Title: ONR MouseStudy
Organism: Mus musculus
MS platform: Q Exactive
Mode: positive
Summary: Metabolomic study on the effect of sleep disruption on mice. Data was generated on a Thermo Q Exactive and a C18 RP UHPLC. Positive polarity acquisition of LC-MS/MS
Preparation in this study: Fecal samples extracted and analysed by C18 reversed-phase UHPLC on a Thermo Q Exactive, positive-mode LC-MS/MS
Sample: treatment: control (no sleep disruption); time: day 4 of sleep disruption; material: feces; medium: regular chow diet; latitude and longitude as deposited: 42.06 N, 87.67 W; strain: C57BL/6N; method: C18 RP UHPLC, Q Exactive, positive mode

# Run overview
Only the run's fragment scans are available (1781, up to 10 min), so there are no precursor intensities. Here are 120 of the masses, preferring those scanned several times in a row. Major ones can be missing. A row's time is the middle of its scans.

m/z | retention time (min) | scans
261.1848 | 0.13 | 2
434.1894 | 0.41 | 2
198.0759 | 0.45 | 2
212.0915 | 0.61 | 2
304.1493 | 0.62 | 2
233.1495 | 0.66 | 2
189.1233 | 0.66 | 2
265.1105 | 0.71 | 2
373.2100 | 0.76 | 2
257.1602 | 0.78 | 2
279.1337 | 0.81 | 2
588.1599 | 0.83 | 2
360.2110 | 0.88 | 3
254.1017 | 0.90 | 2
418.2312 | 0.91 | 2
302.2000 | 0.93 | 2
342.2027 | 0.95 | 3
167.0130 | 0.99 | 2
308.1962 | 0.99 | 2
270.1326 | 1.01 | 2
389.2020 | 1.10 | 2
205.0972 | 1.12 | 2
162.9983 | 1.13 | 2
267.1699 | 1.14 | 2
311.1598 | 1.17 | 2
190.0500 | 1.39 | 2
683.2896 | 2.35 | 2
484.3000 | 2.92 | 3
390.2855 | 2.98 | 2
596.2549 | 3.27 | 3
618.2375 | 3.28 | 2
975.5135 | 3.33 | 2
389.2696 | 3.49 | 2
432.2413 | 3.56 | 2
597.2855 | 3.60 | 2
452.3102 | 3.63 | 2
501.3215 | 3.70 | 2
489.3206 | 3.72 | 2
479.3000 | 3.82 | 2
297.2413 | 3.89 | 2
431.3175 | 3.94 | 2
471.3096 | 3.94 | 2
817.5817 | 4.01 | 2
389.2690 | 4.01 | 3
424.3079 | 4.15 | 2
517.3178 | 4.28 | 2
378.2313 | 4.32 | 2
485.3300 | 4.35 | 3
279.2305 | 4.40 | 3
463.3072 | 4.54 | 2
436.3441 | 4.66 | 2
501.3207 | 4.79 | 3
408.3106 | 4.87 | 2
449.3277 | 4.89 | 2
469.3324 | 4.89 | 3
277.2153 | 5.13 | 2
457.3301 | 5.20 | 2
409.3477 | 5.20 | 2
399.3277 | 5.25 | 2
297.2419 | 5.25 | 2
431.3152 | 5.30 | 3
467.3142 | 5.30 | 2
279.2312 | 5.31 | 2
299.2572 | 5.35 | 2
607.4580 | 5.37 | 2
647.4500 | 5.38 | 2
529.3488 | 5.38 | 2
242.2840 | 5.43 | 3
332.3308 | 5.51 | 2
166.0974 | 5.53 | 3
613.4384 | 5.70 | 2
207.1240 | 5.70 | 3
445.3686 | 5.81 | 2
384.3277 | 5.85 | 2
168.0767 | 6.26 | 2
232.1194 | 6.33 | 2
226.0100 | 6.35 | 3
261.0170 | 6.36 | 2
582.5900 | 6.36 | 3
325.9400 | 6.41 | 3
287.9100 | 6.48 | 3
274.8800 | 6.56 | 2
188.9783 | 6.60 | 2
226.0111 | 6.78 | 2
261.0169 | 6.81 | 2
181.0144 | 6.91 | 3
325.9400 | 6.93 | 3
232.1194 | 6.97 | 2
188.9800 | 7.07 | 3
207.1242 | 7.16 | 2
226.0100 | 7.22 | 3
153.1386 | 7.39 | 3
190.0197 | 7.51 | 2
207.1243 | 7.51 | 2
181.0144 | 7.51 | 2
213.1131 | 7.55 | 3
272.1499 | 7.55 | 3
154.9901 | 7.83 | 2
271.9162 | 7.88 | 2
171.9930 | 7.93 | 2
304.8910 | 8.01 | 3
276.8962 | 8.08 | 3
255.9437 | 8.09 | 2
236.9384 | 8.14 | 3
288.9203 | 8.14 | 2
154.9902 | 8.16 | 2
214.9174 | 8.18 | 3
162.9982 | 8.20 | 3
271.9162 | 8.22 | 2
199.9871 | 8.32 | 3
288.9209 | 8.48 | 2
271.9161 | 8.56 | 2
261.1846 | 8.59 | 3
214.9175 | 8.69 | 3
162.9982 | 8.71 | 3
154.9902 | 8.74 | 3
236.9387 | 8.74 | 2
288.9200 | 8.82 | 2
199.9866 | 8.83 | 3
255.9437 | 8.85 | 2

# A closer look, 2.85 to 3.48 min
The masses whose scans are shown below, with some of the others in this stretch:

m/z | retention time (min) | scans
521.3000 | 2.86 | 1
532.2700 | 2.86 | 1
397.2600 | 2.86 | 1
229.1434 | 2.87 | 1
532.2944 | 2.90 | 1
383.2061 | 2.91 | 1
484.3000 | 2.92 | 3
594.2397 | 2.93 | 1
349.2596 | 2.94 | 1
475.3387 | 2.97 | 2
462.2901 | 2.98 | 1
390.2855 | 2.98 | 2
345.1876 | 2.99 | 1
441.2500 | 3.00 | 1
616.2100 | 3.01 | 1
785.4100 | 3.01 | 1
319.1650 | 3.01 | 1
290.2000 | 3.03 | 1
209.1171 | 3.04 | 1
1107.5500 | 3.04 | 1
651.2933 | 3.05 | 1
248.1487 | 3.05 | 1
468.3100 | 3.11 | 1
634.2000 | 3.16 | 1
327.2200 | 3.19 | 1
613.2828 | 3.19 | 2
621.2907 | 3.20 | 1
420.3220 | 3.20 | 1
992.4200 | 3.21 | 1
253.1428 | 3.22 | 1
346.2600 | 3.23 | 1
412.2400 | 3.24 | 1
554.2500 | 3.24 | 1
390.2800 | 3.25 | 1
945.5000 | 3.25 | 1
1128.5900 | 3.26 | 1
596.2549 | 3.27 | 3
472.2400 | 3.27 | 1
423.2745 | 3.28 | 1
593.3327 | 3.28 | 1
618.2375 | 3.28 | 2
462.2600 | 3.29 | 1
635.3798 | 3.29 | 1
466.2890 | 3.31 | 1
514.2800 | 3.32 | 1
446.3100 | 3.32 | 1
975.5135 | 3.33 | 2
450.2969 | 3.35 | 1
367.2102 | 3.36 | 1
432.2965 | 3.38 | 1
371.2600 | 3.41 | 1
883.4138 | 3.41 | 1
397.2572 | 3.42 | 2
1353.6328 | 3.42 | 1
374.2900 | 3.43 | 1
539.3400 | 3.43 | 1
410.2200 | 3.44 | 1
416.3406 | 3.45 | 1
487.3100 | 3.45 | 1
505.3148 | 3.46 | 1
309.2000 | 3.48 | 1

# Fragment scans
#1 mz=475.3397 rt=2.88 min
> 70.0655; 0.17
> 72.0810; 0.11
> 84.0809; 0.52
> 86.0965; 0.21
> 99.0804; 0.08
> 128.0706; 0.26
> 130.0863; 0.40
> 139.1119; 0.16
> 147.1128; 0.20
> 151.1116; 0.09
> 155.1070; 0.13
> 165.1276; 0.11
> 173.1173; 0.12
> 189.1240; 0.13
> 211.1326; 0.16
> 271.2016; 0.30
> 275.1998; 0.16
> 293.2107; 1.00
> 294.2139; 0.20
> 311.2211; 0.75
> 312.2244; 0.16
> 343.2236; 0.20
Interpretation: Best ion formula, uncertain: C24H47N2O7+.
Peak assignments:
343.2236 C17H31N2O5+ loss of C7H16O2
311.2211 C18H31O4+ loss of C6H16N2O3
271.2016 C14H27N2O3+
211.1326 C12H19O3+
189.1240 C8H17N2O3+
173.1173 C9H17O3+
165.1276 C11H17O+
155.1070 C9H15O2+
151.1116 C10H15O+
147.1128 C6H15N2O2+
139.1119 C9H15O+
130.0863 C6H12NO2+
128.0706 C6H10NO2+
99.0804 C6H11O+
86.0965 C5H12N+
84.0809 C5H10N+
72.0810 C4H10N+
70.0655 C4H8N+

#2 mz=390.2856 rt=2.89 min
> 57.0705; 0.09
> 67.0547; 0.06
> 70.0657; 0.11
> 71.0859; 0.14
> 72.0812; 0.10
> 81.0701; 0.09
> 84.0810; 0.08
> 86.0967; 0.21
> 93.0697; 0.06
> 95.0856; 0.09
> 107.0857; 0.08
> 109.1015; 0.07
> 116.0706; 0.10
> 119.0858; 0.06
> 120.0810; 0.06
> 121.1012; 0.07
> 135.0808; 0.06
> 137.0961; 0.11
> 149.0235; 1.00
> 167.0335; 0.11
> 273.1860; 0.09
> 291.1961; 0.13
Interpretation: Best ion formula, uncertain: C20H40NO6+. This scan alone may not settle the call.
Peak assignments:
291.1961 C18H27O3+
273.1860 C18H25O2+
167.0335 C8H7O4+
149.0235 C8H5O3+
137.0961 C9H13O+
135.0808 C9H11O+
120.0810 C8H10N+
119.0858 C9H11+
116.0706 C5H10NO2+
109.1015 C8H13+
107.0857 C8H11+
95.0856 C7H11+
93.0697 C7H9+
86.0967 C5H12N+
84.0810 C5H10N+
81.0701 C6H9+
72.0812 C4H10N+
71.0859 C5H11+
70.0657 C4H8N+
67.0547 C5H7+
57.0705 C4H9+

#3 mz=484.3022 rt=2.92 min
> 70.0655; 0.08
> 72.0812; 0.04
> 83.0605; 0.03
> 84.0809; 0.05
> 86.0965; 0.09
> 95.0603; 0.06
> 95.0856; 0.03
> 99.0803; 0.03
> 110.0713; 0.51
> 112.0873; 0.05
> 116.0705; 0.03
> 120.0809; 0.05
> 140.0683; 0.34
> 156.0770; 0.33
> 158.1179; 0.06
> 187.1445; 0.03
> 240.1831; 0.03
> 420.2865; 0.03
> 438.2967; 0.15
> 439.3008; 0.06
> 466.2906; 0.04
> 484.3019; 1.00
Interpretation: Likely formula C24H41N3O7 ([M+H]+, ion C24H42N3O7+). This scan alone may not settle the call.
Peak assignments:
484.3019 C24H42N3O7+ (precursor)
466.2906 C24H40N3O6+ loss of H2O
438.2967 C23H40N3O5+ loss of CH2O2
420.2865 C23H38N3O4+ loss of CH2O2 + H2O
187.1445 C9H19N2O2+
158.1179 C8H16NO2+
156.0770 C6H10N3O2+
120.0809 C8H10N+
116.0705 C5H10NO2+
112.0873 C5H10N3+
110.0713 C5H8N3+
99.0803 C6H11O+
95.0856 C7H11+
95.0603 C5H7N2+
86.0965 C5H12N+
84.0809 C5H10N+
83.0605 C4H7N2+
72.0812 C4H10N+
70.0655 C4H8N+

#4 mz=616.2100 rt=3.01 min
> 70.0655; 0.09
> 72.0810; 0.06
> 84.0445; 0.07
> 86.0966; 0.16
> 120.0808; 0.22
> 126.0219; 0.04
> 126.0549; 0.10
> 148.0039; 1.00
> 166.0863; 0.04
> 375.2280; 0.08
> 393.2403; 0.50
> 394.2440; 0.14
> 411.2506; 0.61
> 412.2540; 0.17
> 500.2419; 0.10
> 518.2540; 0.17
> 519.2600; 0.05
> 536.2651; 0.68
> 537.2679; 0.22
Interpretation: Small ions: 120.0808 C8H10N+, 86.0966 C5H12N+, 84.0445 C4H6NO+, 72.0810 C4H10N+, 70.0655 C4H8N+.

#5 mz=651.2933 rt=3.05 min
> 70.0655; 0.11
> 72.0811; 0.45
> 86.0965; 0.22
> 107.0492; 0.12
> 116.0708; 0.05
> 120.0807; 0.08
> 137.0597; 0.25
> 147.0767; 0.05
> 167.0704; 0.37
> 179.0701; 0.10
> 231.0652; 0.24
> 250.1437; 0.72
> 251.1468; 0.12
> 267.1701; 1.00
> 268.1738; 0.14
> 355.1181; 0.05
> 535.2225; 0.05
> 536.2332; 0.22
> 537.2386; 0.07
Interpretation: Best ion formula, uncertain: C35H43N2O10+.
Peak assignments:
535.2225 C33H31N2O5+
355.1181 C20H19O6+
267.1701 C14H23N2O3+
250.1437 C14H20NO3+
231.0652 C13H11O4+
179.0701 C10H11O3+
167.0704 C9H11O3+
147.0767 C5H11N2O3+
137.0597 C8H9O2+
120.0807 C8H10N+
116.0708 C5H10NO2+
107.0492 C7H7O+
86.0965 C5H12N+
72.0811 C4H10N+
70.0655 C4H8N+

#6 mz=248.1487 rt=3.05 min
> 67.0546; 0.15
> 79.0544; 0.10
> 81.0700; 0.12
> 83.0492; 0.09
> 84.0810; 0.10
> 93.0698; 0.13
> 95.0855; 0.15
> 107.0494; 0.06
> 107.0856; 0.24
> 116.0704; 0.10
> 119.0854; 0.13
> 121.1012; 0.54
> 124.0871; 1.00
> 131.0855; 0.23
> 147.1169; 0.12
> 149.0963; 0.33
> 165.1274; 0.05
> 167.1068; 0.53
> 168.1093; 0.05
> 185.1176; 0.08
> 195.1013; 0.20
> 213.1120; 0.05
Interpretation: Likely formula C11H18O5 ([M+NH4]+, ion C11H22NO5+).
Peak assignments:
213.1120 C11H17O4+ loss of H2O + NH3
195.1013 C11H15O3+ loss of 2 H2O + NH3
185.1176 C10H17O3+ loss of CH5NO2
167.1068 C10H15O2+
149.0963 C10H13O+
131.0855 C10H11+
119.0854 C9H11+
107.0856 C8H11+
107.0494 C7H7O+
95.0855 C7H11+ loss of C4H11NO5
93.0698 C7H9+
83.0492 C5H7O+ loss of C6H15NO4
81.0700 C6H9+ loss of C5H13NO5
79.0544 C6H7+
67.0546 C5H7+ loss of C6H15NO5

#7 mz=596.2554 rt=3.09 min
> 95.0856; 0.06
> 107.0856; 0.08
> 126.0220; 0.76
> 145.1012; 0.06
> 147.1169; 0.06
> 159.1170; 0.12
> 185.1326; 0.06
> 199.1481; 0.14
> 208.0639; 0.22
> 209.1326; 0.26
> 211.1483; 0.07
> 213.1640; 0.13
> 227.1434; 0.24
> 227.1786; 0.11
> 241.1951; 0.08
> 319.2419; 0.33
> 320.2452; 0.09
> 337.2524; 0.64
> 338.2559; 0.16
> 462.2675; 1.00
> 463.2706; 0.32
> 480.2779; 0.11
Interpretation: [M+H]+ of C26H45NO10S2; a weak lead is 3-Sulfocholyltaurine, CC(CCC(=O)NCCS(=O)(=O)O)C1CCC2C3C(O)CC4CC(OS(=O)(=O)O)CCC4(C)C3CC(O)C12C or something close to it.
Ranked candidates for C26H45NO10S2 [M+H]+:
3-Sulfocholyltaurine, CC(CCC(=O)NCCS(=O)(=O)O)C1CCC2C3C(O)CC4CC(OS(=O)(=O)O)CCC4(C)C3CC(O)C12C, p=40%
CC(CCC(=O)NCCS(=O)(=O)O)C1CCC2C3C(OS(=O)(=O)O)CC4CC(O)CCC4(C)C3CC(O)C12C, p=13%
CC(CCC(=O)NCCS(=O)(=O)O)C1CCC2C3C(OS(=O)(=O)O)C(O)C4CC(O)CCC4(C)C3CCC12C, p=6%
not listed, p=41%
Peak assignments:
337.2524 C24H33O+
319.2419 C24H31+
241.1951 C18H25+
227.1786 C17H23+
227.1434 C16H19O+
213.1640 C16H21+
211.1483 C16H19+
209.1326 C16H17+
208.0639 C7H14NO4S+
199.1481 C15H19+
185.1326 C14H17+
159.1170 C12H15+
147.1169 C11H15+
145.1012 C11H13+
126.0220 C2H8NO3S+
107.0856 C8H11+
95.0856 C7H11+

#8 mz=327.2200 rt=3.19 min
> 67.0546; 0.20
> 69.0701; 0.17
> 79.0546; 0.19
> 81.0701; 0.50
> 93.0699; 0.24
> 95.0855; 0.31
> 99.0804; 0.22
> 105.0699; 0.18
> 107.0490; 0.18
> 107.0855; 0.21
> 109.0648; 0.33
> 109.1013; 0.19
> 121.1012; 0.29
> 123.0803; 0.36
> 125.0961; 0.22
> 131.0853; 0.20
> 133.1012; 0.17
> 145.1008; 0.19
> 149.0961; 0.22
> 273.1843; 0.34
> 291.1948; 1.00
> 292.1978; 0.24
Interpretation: Small ions: 133.1012 C10H13+, 109.1013 C8H13+, 107.0855 C8H11+, 105.0699 C8H9+, 95.0855 C7H11+, 93.0699 C7H9+, 81.0701 C6H9+, 79.0546 C6H7+, 69.0701 C5H9+, 67.0546 C5H7+.

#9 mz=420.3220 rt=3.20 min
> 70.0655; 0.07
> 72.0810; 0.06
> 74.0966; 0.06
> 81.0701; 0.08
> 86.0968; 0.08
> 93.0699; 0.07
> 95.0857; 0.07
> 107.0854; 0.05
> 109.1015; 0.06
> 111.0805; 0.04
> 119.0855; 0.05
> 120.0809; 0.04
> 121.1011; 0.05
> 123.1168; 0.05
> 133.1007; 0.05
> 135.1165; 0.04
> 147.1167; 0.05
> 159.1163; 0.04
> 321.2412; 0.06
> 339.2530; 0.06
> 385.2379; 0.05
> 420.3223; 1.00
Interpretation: Small ions: 159.1163 C12H15+, 147.1167 C11H15+, 135.1165 C10H15+, 133.1007 C10H13+, 123.1168 C9H15+, 120.0809 C8H10N+, 119.0855 C9H11+, 109.1015 C8H13+, 107.0854 C8H11+, 95.0857 C7H11+, 93.0699 C7H9+, 86.0968 C5H12N+, 81.0701 C6H9+, 74.0966 C4H12N+, 72.0810 C4H10N+, 70.0655 C4H8N+. Tentative formulas, best first: C24H42N3O3+, score 0.45.

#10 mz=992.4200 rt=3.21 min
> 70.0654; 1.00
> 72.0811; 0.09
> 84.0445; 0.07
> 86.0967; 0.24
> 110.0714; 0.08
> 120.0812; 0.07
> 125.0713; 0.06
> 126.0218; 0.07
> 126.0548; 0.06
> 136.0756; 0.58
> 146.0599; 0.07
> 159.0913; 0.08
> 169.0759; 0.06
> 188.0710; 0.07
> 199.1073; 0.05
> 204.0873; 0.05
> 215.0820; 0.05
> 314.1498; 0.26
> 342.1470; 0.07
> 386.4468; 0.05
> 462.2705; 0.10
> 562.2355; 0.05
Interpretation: [M+H]+ of C50H57N9O13; probably Legumenin, CC(C)C1NC(=O)C2NC(=O)C(Cc3ccc(O)cc3)NC(=O)C3CCCN3C(=O)C3CC(Oc4ccc(cc4)CC(NC1=O)C(=O)NC(C(C)O)C(=O)NC(C(=O)O)Cc1cn2c2ccccc12)C(=O)N3 or a near isomer.
Ranked candidates for C50H57N9O13 [M+H]+:
Legumenin, CC(C)C1NC(=O)C2NC(=O)C(Cc3ccc(O)cc3)NC(=O)C3CCCN3C(=O)C3CC(Oc4ccc(cc4)CC(NC1=O)C(=O)NC(C(C)O)C(=O)NC(C(=O)O)Cc1cn2c2ccccc12)C(=O)N3, p=37%
not listed, p=63%
Peak assignments:
314.1498 C17H20N3O3+
215.0820 C12H11N2O2+
199.1073 C9H15N2O3+
188.0710 C11H10NO2+
169.0759 C11H9N2+
159.0913 C10H11N2+
146.0599 C9H8NO+
136.0756 C8H10NO+
126.0548 C6H8NO2+
125.0713 C6H9N2O+
120.0812 C8H10N+
110.0714 C5H8N3+
86.0967 C5H12N+
84.0445 C4H6NO+
72.0811 C4H10N+
70.0654 C4H8N+

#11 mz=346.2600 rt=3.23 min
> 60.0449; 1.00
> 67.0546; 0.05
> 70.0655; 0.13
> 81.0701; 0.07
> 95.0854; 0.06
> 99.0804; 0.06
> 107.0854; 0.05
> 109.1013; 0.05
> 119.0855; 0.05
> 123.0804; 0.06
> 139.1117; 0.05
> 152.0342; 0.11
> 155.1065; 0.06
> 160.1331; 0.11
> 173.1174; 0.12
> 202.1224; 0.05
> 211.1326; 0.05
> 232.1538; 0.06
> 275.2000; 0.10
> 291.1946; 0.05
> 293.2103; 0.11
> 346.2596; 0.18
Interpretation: Best ion formula, uncertain: C18H36NO5+. This scan alone may not settle the call.
Peak assignments:
346.2596 C18H36NO5+ (precursor)
293.2103 C18H29O3+ loss of 2 H2O + NH3
275.2000 C18H27O2+
232.1538 C11H22NO4+ loss of C7H14O
173.1174 C9H17O3+ loss of C9H19NO2
160.1331 C8H18NO2+ loss of C10H18O3
155.1065 C9H15O2+ loss of C9H21NO3
139.1117 C9H15O+
123.0804 C8H11O+
119.0855 C9H11+
109.1013 C8H13+
107.0854 C8H11+
99.0804 C6H11O+
95.0854 C7H11+
81.0701 C6H9+
67.0546 C5H7+

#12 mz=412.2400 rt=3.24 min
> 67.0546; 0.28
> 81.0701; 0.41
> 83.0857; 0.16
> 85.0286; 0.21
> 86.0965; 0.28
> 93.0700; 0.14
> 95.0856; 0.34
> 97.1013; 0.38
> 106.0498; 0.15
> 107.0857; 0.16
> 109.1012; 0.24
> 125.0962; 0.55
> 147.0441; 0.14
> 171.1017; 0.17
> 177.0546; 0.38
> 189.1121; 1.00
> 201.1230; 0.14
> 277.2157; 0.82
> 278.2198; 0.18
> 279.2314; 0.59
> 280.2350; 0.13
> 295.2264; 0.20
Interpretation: Small ions: 109.1012 C8H13+, 107.0857 C8H11+, 106.0498 C3H8NO3+, 97.1013 C7H13+, 95.0856 C7H11+, 93.0700 C7H9+, 86.0965 C5H12N+, 85.0286 C4H5O2+, 83.0857 C6H11+, 81.0701 C6H9+, 67.0546 C5H7+.

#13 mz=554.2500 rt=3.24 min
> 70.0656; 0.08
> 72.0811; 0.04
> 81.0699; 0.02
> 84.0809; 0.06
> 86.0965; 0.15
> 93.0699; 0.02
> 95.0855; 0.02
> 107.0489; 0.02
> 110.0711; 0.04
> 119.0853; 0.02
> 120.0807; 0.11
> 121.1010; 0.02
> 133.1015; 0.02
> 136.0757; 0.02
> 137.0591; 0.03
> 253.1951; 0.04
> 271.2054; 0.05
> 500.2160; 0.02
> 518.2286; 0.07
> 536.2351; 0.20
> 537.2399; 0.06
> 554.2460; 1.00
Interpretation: Mass differences fit 2 H2O to 518.2286, 3 H2O to 500.2160. Small ions: 133.1015 C10H13+, 120.0807 C8H10N+, 119.0853 C9H11+, 95.0855 C7H11+, 93.0699 C7H9+, 86.0965 C5H12N+, 84.0809 C5H10N+, 81.0699 C6H9+, 72.0811 C4H10N+, 70.0656 C4H8N+.

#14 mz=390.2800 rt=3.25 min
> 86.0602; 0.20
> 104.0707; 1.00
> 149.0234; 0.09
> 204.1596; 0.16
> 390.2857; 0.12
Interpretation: Small ions: 104.0707 C4H10NO2+, 86.0602 C4H8NO+.

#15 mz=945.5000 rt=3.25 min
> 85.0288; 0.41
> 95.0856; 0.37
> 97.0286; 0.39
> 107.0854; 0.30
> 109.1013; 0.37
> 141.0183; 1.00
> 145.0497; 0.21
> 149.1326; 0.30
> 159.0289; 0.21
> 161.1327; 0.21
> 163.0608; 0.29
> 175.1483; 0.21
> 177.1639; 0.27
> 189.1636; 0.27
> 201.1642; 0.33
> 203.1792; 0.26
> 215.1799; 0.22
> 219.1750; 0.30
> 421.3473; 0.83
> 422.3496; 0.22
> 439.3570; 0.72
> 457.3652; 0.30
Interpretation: Small ions: 161.1327 C12H17+, 149.1326 C11H17+, 109.1013 C8H13+, 107.0854 C8H11+, 95.0856 C7H11+, 85.0288 C4H5O2+.

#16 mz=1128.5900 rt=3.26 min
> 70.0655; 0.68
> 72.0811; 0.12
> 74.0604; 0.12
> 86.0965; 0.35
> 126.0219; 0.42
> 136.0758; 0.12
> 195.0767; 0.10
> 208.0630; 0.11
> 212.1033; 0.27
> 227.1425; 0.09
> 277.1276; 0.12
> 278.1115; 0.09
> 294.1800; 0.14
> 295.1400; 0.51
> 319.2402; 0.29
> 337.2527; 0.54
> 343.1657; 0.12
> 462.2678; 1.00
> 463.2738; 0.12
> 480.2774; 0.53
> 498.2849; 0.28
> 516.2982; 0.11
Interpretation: Small ions: 86.0965 C5H12N+, 74.0604 C3H8NO+, 72.0811 C4H10N+, 70.0655 C4H8N+.

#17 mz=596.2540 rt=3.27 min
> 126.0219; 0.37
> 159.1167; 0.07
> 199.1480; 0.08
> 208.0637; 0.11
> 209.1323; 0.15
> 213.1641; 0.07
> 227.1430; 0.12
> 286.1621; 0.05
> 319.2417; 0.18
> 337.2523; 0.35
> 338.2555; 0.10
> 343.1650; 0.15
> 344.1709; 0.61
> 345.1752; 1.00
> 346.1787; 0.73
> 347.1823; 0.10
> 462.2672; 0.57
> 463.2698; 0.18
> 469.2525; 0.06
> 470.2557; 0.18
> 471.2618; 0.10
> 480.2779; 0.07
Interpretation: [M+H]+ of C26H45NO10S2; a weak lead is 3-Sulfocholyltaurine, CC(CCC(=O)NCCS(=O)(=O)O)C1CCC2C3C(O)CC4CC(OS(=O)(=O)O)CCC4(C)C3CC(O)C12C or something close to it.
Ranked candidates for C26H45NO10S2 [M+H]+:
3-Sulfocholyltaurine, CC(CCC(=O)NCCS(=O)(=O)O)C1CCC2C3C(O)CC4CC(OS(=O)(=O)O)CCC4(C)C3CC(O)C12C, p=14%
CC(CCC(=O)NCCS(=O)(=O)O)C1CCC2C3C(OS(=O)(=O)O)CC4CC(O)CCC4(C)C3CC(O)C12C, p=6%
CC(CCC(=O)NCCS(=O)(=O)O)C1CCC2C3C(OS(=O)(=O)O)C(O)C4CC(O)CCC4(C)C3CCC12C, p=3%
not listed, p=77%
Peak assignments:
470.2557 C24H40NO6S+ loss of C2H6O4S
462.2672 C22H40NO9+ loss of C4H6OS2
337.2523 C24H33O+
319.2417 C24H31+
286.1621 C18H24NS+
227.1430 C16H19O+
213.1641 C16H21+
209.1323 C16H17+
208.0637 C7H14NO4S+
199.1480 C15H19+
159.1167 C12H15+
126.0219 C2H8NO3S+

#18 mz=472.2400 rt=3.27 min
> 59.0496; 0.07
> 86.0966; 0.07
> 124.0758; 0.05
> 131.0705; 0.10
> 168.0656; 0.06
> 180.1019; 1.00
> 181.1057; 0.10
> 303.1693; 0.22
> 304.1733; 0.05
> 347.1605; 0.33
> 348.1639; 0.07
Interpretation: Small ions: 86.0966 C5H12N+, 59.0496 C3H7O+.

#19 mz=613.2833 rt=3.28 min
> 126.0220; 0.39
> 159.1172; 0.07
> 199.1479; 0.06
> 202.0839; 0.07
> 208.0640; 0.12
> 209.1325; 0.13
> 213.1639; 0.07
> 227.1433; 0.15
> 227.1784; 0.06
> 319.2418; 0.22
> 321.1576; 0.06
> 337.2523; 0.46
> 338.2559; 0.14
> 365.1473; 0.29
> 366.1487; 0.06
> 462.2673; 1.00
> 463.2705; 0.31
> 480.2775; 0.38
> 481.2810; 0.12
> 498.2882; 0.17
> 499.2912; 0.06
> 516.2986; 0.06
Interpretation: [M+NH4]+ of C26H45NO10S2; a weak lead is 3-Sulfocholyltaurine, CC(CCC(=O)NCCS(=O)(=O)O)C1CCC2C3C(O)CC4CC(OS(=O)(=O)O)CCC4(C)C3CC(O)C12C or something close to it.
Ranked candidates for C26H45NO10S2 [M+NH4]+:
3-Sulfocholyltaurine, CC(CCC(=O)NCCS(=O)(=O)O)C1CCC2C3C(O)CC4CC(OS(=O)(=O)O)CCC4(C)C3CC(O)C12C, p=28%
CC(CCC(=O)NCCS(=O)(=O)O)C1CCC2C3C(OS(=O)(=O)O)CC4CC(O)CCC4(C)C3CC(O)C12C, p=14%
CC(CCC(=O)NCCS(=O)(=O)O)C1CCC2C3C(O)CC4CC(O)CCC4(C)C3CC(OS(=O)(=O)O)C12C (in silico), p=3%
not listed, p=55%
Peak assignments:
516.2986 C26H46NO7S+ loss of H3NO3S
480.2775 C22H42NO10+ loss of C4H7NS2
462.2673 C22H40NO9+ loss of C4H9NOS2
365.1473 C16H29O5S2+
227.1784 C17H23+
227.1433 C16H19O+
213.1639 C16H21+
208.0640 C7H14NO4S+
199.1479 C15H19+
159.1172 C12H15+
126.0220 C2H8NO3S+

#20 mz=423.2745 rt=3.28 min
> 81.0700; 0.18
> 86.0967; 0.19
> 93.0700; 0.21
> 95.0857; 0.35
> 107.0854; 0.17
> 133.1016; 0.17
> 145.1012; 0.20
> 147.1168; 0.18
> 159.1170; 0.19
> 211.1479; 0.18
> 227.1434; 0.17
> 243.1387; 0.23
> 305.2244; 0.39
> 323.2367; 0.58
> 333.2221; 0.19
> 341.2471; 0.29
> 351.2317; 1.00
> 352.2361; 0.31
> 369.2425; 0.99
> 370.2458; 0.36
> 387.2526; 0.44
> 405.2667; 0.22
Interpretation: Mass differences fit H2O to 405.2667, 2 H2O to 387.2526, 3 H2O to 369.2425. Small ions: 159.1170 C12H15+, 147.1168 C11H15+, 145.1012 C11H13+, 133.1016 C10H13+, 107.0854 C8H11+, 95.0857 C7H11+, 93.0700 C7H9+, 86.0967 C5H12N+, 81.0700 C6H9+. Tentative formulas, best first: C25H35N4O2+, score 0.14.

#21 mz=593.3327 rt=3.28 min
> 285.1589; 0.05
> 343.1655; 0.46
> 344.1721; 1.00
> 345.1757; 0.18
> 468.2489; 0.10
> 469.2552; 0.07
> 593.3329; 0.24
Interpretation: Likely formula C33H44N4O6 ([M+H]+, ion C33H45N4O6+).
Ranked candidates for C33H44N4O6 [M+H]+:
CCC1=C(C)C(Cc2[nH]c(C=C3N=C(CC4NC(=O)C(C)C4CC)C(C)=C3CCC(=O)O)c(CCC(=O)O)c2C)NC1=O (in silico), p=16%
not listed, p=84%
Peak assignments:
593.3329 C33H45N4O6+ (precursor)
469.2552 C28H37O6+ loss of C5H8N4
468.2489 C26H34N3O5+ loss of C7H11NO
344.1721 C19H24N2O4+•
343.1655 C19H23N2O4+
285.1589 C17H21N2O2+

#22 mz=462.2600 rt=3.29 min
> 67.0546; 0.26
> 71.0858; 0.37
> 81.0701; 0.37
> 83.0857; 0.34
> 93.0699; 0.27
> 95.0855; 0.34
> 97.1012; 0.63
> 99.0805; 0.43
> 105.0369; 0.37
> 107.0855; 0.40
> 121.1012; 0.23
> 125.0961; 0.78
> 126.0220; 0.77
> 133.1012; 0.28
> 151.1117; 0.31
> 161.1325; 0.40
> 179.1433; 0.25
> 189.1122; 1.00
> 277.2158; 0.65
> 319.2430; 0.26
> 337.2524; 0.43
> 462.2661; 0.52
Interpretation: Small ions: 161.1325 C12H17+, 133.1012 C10H13+, 107.0855 C8H11+, 97.1012 C7H13+, 95.0855 C7H11+, 93.0699 C7H9+, 83.0857 C6H11+, 81.0701 C6H9+, 71.0858 C5H11+, 67.0546 C5H7+. Tentative formulas, best first: C24H36N3O6+, score 0.15.

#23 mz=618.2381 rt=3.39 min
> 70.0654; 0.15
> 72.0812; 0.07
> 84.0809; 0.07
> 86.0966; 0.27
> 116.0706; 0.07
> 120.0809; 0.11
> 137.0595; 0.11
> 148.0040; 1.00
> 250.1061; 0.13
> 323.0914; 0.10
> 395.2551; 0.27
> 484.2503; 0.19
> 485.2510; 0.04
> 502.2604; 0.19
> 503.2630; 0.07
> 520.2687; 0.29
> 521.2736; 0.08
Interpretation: This mass peaks at the same time as that of scan 7, and the two masses fit one molecule, C26H45NO10S2, as [M+H]+ there and [M+Na]+ here. [M+Na]+ of C26H45NO10S2; a weak lead is 3-Sulfocholyltaurine, CC(CCC(=O)NCCS(=O)(=O)O)C1CCC2C3C(O)CC4CC(OS(=O)(=O)O)CCC4(C)C3CC(O)C12C or something close to it. Class: Steroids and steroid derivatives.
Ranked candidates for C26H45NO10S2 [M+Na]+:
3-Sulfocholyltaurine, CC(CCC(=O)NCCS(=O)(=O)O)C1CCC2C3C(O)CC4CC(OS(=O)(=O)O)CCC4(C)C3CC(O)C12C, p=13%
CC(CCC(=O)NCCS(=O)(=O)O)C1CCC2C3C(OS(=O)(=O)O)CC4CC(O)CCC4(C)C3CC(O)C12C, p=9%
CC(CCC(=O)NCCS(=O)(=O)O)C1CCC2C3C(OS(=O)(=O)O)C(O)C4CC(O)CCC4(C)C3CCC12C, p=7%
not listed, p=71%
Peak assignments:
520.2687 C26H43NNaO6S+ loss of H2O4S
137.0595 C8H9O2+
120.0809 C8H10N+
116.0706 C5H10NO2+
86.0966 C5H12N+
84.0809 C5H10N+
72.0812 C4H10N+
70.0654 C4H8N+

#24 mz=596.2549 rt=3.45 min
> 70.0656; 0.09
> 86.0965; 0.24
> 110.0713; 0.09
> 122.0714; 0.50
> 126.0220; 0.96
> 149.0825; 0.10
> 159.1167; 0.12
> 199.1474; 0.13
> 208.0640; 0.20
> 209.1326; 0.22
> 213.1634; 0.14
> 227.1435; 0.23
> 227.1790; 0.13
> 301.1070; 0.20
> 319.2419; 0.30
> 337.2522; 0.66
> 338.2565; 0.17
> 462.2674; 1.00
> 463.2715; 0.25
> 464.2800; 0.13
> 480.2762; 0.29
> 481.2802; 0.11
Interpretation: [M+H]+ of C26H45NO10S2; a weak lead is 3-Sulfocholyltaurine, CC(CCC(=O)NCCS(=O)(=O)O)C1CCC2C3C(O)CC4CC(OS(=O)(=O)O)CCC4(C)C3CC(O)C12C or something close to it. Class: Steroids and steroid derivatives.
Ranked candidates for C26H45NO10S2 [M+H]+:
3-Sulfocholyltaurine, CC(CCC(=O)NCCS(=O)(=O)O)C1CCC2C3C(O)CC4CC(OS(=O)(=O)O)CCC4(C)C3CC(O)C12C, p=15%
CC(CCC(=O)NCCS(=O)(=O)O)C1CCC2C3C(OS(=O)(=O)O)CC4CC(O)CCC4(C)C3CC(O)C12C, p=9%
CC(CCC(=O)NCCS(=O)(=O)O)C1CCC2C3C(OS(=O)(=O)O)C(O)C4CC(O)CCC4(C)C3CCC12C, p=5%
not listed, p=71%
Peak assignments:
337.2522 C24H33O+
319.2419 C24H31+
227.1790 C17H23+
227.1435 C16H19O+
213.1634 C16H21+
209.1326 C16H17+
208.0640 C7H14NO4S+
199.1474 C15H19+
159.1167 C12H15+
126.0220 C2H8NO3S+
86.0965 C5H12N+
70.0656 C4H8N+

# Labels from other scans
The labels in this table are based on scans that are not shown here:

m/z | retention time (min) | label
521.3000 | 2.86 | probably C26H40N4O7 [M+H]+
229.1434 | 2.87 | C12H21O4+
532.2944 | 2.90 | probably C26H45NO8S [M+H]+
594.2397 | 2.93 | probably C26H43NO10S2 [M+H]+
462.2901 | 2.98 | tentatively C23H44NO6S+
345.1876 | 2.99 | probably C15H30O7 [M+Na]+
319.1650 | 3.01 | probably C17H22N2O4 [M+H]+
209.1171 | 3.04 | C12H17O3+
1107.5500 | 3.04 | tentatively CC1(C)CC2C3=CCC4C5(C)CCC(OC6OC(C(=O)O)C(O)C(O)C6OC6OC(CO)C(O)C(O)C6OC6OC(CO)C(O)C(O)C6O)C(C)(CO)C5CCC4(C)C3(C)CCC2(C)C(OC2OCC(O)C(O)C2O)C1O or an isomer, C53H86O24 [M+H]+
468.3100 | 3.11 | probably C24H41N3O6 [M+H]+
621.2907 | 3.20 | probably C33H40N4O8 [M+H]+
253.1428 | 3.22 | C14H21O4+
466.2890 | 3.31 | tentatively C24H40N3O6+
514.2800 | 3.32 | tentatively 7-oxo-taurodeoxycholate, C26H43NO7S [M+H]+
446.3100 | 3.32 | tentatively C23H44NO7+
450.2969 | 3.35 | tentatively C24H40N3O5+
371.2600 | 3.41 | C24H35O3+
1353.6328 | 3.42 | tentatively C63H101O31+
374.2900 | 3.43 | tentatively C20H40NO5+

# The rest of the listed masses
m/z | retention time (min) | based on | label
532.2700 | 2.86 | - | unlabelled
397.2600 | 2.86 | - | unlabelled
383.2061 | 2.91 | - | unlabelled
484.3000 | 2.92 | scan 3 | probably C24H41N3O7 [M+H]+
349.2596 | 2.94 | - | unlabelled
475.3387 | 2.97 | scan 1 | tentatively C24H47N2O7+
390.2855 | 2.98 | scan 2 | tentatively C20H40NO6+
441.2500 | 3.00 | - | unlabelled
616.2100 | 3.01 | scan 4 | unlabelled
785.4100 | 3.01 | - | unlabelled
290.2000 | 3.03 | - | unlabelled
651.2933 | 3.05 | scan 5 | tentatively C35H43N2O10+
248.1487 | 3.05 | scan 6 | probably C11H18O5 [M+NH4]+
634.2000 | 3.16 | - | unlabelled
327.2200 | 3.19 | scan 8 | unlabelled
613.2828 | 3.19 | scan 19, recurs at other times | tentatively 3-Sulfocholyltaurine or an isomer, C26H45NO10S2 [M+NH4]+ (perhaps background, or a peak's tail)
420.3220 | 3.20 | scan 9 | unlabelled
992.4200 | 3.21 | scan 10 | likely Legumenin or an isomer, C50H57N9O13 [M+H]+
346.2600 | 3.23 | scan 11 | tentatively C18H36NO5+
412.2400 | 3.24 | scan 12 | unlabelled
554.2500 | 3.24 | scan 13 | unlabelled
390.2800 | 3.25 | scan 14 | unlabelled
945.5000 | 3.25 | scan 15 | unlabelled
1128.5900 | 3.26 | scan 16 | unlabelled
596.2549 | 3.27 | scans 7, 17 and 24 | tentatively 3-Sulfocholyltaurine or an isomer, C26H45NO10S2 [M+H]+
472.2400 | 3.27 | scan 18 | unlabelled
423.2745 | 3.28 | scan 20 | unlabelled
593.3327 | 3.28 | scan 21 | probably C33H44N4O6 [M+H]+
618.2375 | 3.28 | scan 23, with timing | probably [M+Na]+ of the molecule that gives 596.2549 (tentatively 3-Sulfocholyltaurine or an isomer)
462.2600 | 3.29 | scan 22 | unlabelled
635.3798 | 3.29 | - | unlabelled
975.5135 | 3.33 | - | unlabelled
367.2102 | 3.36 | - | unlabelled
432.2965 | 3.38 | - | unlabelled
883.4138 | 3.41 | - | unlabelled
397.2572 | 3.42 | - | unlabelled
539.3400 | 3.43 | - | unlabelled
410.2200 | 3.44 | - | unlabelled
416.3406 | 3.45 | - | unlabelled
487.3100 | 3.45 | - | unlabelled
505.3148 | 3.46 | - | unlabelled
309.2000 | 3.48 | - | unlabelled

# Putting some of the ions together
- At 3.27 min, 2 masses probably come from one molecule, tentatively 3-Sulfocholyltaurine or an isomer (C26H45NO10S2): 596.2549 [M+H]+ and 618.2375 [M+Na]+.